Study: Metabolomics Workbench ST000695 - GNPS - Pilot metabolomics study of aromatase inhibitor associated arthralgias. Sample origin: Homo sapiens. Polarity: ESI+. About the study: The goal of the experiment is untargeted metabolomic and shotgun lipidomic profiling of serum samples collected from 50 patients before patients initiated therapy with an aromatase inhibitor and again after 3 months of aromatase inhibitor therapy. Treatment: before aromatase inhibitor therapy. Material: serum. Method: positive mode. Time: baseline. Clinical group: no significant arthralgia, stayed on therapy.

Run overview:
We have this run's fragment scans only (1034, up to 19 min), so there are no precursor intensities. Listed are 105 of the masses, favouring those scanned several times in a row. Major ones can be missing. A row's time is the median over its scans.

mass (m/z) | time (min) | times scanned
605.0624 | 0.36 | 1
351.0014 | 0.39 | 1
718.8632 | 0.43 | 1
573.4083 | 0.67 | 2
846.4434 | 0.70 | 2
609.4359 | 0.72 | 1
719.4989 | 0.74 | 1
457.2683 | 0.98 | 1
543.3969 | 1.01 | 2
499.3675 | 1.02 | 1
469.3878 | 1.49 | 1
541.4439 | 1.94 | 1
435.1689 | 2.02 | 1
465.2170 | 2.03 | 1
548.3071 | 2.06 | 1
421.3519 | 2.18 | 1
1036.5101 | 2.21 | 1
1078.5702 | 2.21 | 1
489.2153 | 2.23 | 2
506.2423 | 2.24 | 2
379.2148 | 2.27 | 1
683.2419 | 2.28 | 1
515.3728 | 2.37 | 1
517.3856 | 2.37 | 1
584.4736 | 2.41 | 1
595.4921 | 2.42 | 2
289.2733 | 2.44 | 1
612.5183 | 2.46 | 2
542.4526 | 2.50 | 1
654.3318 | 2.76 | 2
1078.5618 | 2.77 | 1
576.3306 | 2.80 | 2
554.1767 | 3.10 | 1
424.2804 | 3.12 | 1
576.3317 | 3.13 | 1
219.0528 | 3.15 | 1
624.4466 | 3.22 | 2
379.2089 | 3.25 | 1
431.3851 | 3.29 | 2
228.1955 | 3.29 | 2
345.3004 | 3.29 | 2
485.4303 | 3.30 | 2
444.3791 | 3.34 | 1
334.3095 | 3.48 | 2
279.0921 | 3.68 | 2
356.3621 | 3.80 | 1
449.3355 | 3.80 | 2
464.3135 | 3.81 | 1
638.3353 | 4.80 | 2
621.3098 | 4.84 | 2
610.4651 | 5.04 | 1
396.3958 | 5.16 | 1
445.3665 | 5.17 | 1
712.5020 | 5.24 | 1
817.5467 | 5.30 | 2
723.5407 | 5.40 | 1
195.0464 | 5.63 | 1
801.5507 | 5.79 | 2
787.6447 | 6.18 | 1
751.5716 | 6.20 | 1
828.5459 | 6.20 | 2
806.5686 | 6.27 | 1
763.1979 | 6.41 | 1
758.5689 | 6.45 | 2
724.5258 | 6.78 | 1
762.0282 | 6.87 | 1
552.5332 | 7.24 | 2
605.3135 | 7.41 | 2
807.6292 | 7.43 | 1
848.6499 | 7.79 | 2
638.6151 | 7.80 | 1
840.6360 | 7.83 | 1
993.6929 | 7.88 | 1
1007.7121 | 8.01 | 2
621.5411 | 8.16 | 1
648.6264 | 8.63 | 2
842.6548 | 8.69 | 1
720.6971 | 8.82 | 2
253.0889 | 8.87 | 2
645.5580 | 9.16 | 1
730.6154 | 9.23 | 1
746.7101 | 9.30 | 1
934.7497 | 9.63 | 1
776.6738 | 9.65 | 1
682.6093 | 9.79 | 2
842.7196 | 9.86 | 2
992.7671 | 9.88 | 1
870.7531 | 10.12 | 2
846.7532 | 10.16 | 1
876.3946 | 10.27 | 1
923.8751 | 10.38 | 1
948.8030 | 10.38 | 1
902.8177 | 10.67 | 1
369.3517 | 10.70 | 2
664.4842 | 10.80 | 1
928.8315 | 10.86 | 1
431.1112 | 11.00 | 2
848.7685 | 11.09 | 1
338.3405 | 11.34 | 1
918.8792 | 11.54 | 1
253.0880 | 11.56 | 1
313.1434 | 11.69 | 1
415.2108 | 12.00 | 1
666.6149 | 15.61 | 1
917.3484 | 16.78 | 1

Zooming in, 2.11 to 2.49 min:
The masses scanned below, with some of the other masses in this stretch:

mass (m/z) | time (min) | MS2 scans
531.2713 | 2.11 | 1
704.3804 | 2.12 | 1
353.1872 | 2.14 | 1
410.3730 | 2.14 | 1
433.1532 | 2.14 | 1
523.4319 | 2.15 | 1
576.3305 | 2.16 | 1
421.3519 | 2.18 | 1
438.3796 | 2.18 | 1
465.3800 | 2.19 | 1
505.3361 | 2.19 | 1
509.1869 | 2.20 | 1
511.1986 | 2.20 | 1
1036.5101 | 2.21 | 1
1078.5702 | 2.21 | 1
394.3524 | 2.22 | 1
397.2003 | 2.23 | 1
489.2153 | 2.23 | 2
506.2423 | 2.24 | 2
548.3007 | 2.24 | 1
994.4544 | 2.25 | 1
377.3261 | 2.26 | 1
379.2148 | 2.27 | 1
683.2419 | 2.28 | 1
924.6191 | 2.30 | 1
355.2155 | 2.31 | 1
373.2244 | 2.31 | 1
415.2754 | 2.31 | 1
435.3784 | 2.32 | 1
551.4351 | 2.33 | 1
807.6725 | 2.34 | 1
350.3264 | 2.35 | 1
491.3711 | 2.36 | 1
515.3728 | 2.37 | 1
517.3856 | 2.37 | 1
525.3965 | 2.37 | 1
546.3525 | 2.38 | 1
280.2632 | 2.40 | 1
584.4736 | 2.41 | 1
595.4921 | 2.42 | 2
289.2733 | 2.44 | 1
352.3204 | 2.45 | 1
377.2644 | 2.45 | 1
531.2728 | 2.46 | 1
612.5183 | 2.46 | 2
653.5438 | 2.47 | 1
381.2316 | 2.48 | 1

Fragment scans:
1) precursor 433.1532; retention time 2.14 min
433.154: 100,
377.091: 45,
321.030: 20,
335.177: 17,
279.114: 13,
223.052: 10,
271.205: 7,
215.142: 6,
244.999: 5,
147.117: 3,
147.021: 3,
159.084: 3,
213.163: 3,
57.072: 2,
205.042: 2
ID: Mass differences fit C4H8 to 377.091, H3PO4 to 335.177. Fragments with one fitting formula: 147.117 C11H15+.

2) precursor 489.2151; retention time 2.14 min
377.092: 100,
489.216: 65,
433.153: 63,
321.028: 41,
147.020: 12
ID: Ion formula probably C23H39O7P2+. Another ion of the same compound would help confirm this. Estimated probability 0.80.
Peaks:
- 147.020 = C5H8O3P+
- 321.028 = C11H15O7P2+ (loss of C12H24)
- 377.092 = C15H23O7P2+ (loss of C8H16)
- 433.153 = C19H31O7P2+ (loss of C4H8)
- 489.216 = C23H39O7P2+ precursor

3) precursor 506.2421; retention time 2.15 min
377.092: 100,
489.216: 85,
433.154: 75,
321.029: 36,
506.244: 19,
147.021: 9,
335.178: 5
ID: Likely formula C23H38O7P2 ([M+NH4]+, ion C23H42NO7P2+). Estimated probability 0.81.
Peaks:
- 147.021 = C5H8O3P+
- 321.029 = C11H15O7P2+ (loss of C12H27N)
- 377.092 = C15H23O7P2+ (loss of C8H19N)
- 433.154 = C19H31O7P2+ (loss of C4H11N)
- 489.216 = C23H39O7P2+ (loss of NH3)
- 506.244 = C23H42NO7P2+ precursor
Candidates for C23H38O7P2 [M+NH4]+, with the chance of each:
- CC(C)(C)c1cc(C(C)(C)C)c(OP2OCC3(CO2)COP(=O)(O)OC3)c(C(C)(C)C)c1 (in silico): 0.18
- something else: 0.82

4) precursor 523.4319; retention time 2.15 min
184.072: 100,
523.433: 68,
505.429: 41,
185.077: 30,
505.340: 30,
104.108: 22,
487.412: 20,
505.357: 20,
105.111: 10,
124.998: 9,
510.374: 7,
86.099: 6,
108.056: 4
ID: Mass differences fit 2 H2O to 487.412. Fragments with one fitting formula: 104.108 C5H14NO+. Possible markers: 104.108 (choline).

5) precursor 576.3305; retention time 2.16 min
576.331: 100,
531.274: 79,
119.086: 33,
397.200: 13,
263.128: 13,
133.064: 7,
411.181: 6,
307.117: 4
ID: Mass differences fit C2H7N to 531.274. Fragments with one fitting formula: 119.086 C9H11+. Formula candidates: C35H46NO6+, score 0.18; C28H51NO9P+, score 0.14.

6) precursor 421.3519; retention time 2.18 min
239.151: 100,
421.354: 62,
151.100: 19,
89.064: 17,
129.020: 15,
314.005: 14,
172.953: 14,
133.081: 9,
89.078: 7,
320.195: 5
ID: Ion formula probably C23H49O6+. Estimated probability 0.50.
Peaks:
- 239.151 = C10H23O6+ (loss of C13H26)
- 421.354 = C23H49O6+ precursor
Candidates for C23H48O6 [M+H]+, with the chance of each:
- 2-[2-[2-[2-(2-tridecoxyethoxy)ethoxy]ethoxy]ethoxy]ethanol, CCCCCCCCCCCCCOCCOCCOCCOCCOCCO: 0.16
- CCCCCCCCCC(CCC)OCCOCCOCCOCCOCCO: 0.06
- something else: 0.78

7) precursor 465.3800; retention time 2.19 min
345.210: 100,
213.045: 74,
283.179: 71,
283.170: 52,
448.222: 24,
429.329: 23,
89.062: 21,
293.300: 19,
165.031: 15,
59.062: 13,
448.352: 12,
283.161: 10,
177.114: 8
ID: Ion formula probably C25H53O7+. Another ion of the same compound would help confirm this.

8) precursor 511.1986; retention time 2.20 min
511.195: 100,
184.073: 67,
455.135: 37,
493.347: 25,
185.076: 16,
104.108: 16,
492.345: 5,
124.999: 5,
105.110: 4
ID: Comes out with scan 3, and together they fit one molecule, C23H38O7P2, as [M+NH4]+ there and [M+Na]+ here. Without that clue: Mass differences fit C4H8 to 455.135. Fragments with one fitting formula: 104.108 C5H14NO+. Possible markers: 104.108 (choline).

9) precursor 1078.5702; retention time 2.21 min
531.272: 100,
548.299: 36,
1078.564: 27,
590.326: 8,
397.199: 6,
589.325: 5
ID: Ion formula probably C66H80NO12+. Another ion of the same compound would help confirm this. Some main peaks are unassigned, so the spectrum may be mixed.

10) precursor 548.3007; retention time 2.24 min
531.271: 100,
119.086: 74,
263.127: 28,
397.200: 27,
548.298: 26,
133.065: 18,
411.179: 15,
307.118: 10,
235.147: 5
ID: Likely formula C33H38O6 ([M+NH4]+, ion C33H42NO6+). Estimated probability 0.90.
Peaks:
- 119.086 = C9H11+
- 133.065 = C9H9O+
- 235.147 = C18H19+
- 263.127 = C15H19O4+
- 307.118 = C16H19O6+
- 397.200 = C24H29O5+ (loss of C9H13NO)
- 411.179 = C24H27O6+ (loss of C9H15N)
- 531.271 = C33H39O6+ (loss of NH3)
- 548.298 = C33H42NO6+ precursor

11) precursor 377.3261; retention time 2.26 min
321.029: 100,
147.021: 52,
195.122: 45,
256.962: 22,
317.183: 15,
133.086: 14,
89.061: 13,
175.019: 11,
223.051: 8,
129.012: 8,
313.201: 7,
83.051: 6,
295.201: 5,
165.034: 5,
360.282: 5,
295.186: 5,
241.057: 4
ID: Ion formula probably C21H45O5+.

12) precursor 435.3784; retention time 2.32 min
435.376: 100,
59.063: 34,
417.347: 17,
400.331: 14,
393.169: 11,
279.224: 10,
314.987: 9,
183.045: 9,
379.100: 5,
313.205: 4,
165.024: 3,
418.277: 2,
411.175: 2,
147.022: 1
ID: Ion formula probably C23H51N2O5+. Another ion of the same compound would help confirm this.

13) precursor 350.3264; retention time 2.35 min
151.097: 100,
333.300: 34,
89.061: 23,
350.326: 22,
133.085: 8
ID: [M+NH4]+ of C19H40O4; a weak lead is 2-[2-(2-tridecoxyethoxy)ethoxy]ethanol, CCCCCCCCCCCCCOCCOCCOCCO or something close to it. Estimated probability 0.51. Likely class: Organooxygen compounds.
Peaks:
- 151.097 = C6H15O4+ (loss of C13H29N)
- 333.300 = C19H41O4+ (loss of NH3)
- 350.326 = C19H44NO4+ precursor

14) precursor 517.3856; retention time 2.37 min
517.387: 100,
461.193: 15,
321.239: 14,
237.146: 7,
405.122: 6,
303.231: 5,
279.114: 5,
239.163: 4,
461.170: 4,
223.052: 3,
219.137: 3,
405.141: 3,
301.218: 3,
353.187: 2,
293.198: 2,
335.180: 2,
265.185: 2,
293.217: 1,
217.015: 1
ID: Ion formula probably C30H54NaO5+.

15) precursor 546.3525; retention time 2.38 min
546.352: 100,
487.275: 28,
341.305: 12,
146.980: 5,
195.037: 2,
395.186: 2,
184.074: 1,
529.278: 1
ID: Composition C26H54NNaO7P+; not identified further. A better scan would help confirm this.

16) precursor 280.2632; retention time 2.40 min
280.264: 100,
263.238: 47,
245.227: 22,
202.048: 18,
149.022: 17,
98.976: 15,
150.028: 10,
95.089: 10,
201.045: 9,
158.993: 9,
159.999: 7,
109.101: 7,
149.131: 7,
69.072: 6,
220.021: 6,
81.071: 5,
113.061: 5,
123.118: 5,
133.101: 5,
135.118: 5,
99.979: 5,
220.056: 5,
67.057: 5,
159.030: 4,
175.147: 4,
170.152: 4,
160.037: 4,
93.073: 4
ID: Ion formula probably C18H34NO+.

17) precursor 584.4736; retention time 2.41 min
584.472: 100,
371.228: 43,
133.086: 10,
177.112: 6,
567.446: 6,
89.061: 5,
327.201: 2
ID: [M+NH4]+ of C30H62O9; a weak lead is CCCCCCCCCCCCCCOCCOCCOCCOCCOCCOCCOCCOCCO or something close to it. Estimated probability 0.51. Likely class: Organooxygen compounds.
Peaks:
- 89.061 = C4H9O2+
- 133.086 = C6H13O3+
- 177.112 = C8H17O4+
- 327.201 = C14H31O8+
- 371.228 = C16H35O9+
- 567.446 = C30H63O9+ (loss of NH3)
- 584.472 = C30H66NO9+ precursor
Candidates for C30H62O9 [M+NH4]+, with the chance of each:
- CCCCCCCCCCCCCCOCCOCCOCCOCCOCCOCCOCCOCCO: 0.39
- CCCCCCCCCCCCC(C)OCCOCCOCCOCCOCCOCCOCCOCCO (in silico): 0.05
- something else: 0.56

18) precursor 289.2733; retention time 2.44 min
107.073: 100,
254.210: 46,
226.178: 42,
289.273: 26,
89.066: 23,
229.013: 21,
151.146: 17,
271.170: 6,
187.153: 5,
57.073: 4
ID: Ion formula probably C17H37O3+. A better scan would help confirm this. Some main peaks are unassigned, so the spectrum may be mixed.

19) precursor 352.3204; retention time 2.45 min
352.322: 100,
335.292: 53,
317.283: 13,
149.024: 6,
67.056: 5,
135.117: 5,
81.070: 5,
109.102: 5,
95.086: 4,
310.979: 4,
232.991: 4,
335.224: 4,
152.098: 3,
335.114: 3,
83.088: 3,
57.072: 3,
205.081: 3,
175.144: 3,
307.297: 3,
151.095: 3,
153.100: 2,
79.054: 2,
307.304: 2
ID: Composition C22H42NO2+; not identified further. A better scan would help confirm this. Estimated probability 0.94.
Peaks:
- 79.054 = C6H7+
- 81.070 = C6H9+
- 95.086 = C7H11+
- 109.102 = C8H13+
- 135.117 = C10H15+
- 317.283 = C22H37O+ (loss of H2O + NH3)
- 335.292 = C22H39O2+ (loss of NH3)
- 352.322 = C22H42NO2+ precursor

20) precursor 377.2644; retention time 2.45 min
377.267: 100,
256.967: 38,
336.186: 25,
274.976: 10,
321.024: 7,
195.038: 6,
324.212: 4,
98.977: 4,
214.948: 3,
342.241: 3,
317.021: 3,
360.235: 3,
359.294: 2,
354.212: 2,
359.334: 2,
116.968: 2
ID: Ion formula probably C21H38NaO4+. Another ion of the same compound would help confirm this.

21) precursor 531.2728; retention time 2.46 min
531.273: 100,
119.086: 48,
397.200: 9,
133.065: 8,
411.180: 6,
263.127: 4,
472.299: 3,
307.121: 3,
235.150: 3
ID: Ion formula probably C33H39O6+. Another ion of the same compound would help confirm this. Estimated probability 0.81.
Peaks:
- 119.086 = C9H11+
- 133.065 = C9H9O+
- 235.150 = C18H19+
- 263.127 = C15H19O4+
- 397.200 = C24H29O5+ (loss of C9H10O)
- 411.180 = C24H27O6+ (loss of C9H12)
- 531.273 = C33H39O6+ precursor

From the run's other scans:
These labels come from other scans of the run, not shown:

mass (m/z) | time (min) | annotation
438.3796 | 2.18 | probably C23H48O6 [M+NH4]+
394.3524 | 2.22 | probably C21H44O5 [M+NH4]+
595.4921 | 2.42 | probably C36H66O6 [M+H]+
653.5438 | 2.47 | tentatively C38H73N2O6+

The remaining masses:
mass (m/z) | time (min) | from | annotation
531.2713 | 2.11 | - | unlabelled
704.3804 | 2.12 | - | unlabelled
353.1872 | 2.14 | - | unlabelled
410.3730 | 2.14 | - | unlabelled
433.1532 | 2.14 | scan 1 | unlabelled
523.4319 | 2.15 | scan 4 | unlabelled
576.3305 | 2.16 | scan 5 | unlabelled
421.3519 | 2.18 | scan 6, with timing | probably [M+H]+ of the molecule that gives 438.3796 (C23H48O6)
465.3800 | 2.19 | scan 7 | tentatively C25H53O7+
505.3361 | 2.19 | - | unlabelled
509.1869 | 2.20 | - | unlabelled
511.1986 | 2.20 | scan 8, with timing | probably [M+Na]+ of the molecule that gives 506.2423 (C23H38O7P2)
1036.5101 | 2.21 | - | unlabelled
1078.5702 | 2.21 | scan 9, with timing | probably [2M+NH4]+ of the molecule that gives 548.3007 (C33H38O6)
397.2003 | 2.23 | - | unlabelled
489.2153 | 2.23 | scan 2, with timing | probably [M+H]+ of the molecule that gives 506.2423 (C23H38O7P2)
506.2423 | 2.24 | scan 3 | probably C23H38O7P2 [M+NH4]+
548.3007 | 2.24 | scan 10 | probably C33H38O6 [M+NH4]+
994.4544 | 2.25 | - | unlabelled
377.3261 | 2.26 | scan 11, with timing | probably [M+H]+ of the molecule that gives 394.3524 (C21H44O5)
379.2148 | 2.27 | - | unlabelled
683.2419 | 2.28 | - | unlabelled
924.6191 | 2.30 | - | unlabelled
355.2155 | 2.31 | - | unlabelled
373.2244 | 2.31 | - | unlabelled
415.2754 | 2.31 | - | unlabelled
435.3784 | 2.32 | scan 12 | tentatively C23H51N2O5+
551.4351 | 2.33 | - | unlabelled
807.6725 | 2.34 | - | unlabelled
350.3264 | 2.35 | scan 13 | tentatively 2-[2-(2-tridecoxyethoxy)ethoxy]ethanol or an isomer, C19H40O4 [M+NH4]+, usually a lab contaminant
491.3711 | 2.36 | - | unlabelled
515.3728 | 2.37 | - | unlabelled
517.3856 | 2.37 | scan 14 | tentatively C30H54NaO5+
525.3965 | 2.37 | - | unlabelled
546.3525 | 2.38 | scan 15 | probably C26H54NNaO7P+
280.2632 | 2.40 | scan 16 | tentatively C18H34NO+
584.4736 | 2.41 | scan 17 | tentatively CCCCCCCCCCCCCCOCCOCCOCCOCCOCCOCCOCCOCCO or an isomer, C30H62O9 [M+NH4]+, usually a lab contaminant
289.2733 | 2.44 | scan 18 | tentatively C17H37O3+ (the spectrum may be mixed)
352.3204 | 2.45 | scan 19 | probably C22H42NO2+
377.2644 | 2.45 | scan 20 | tentatively C21H38NaO4+
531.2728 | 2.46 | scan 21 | tentatively C33H39O6+
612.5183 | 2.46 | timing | probably [M+NH4]+ of the molecule that gives 595.4921 (C36H66O6)
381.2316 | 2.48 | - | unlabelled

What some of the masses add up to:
- At 2.18 min, 2 masses probably come from one molecule, C23H48O6: 438.3796 [M+NH4]+ and 421.3519 [M+H]+.
- At 2.22 min, 2 masses probably come from one molecule, C21H44O5: 394.3524 [M+NH4]+ and 377.3261 [M+H]+.
- At 2.24 min, 3 masses probably come from one molecule, C23H38O7P2: 506.2423 [M+NH4]+, 489.2153 [M+H]+ and 511.1986 [M+Na]+.
- At 2.24 min, 2 masses probably come from one molecule, C33H38O6: 548.3007 [M+NH4]+ and 1078.5702 [2M+NH4]+.
- At 2.42 min, 2 masses probably come from one molecule, C36H66O6: 595.4921 [M+H]+ and 612.5183 [M+NH4]+.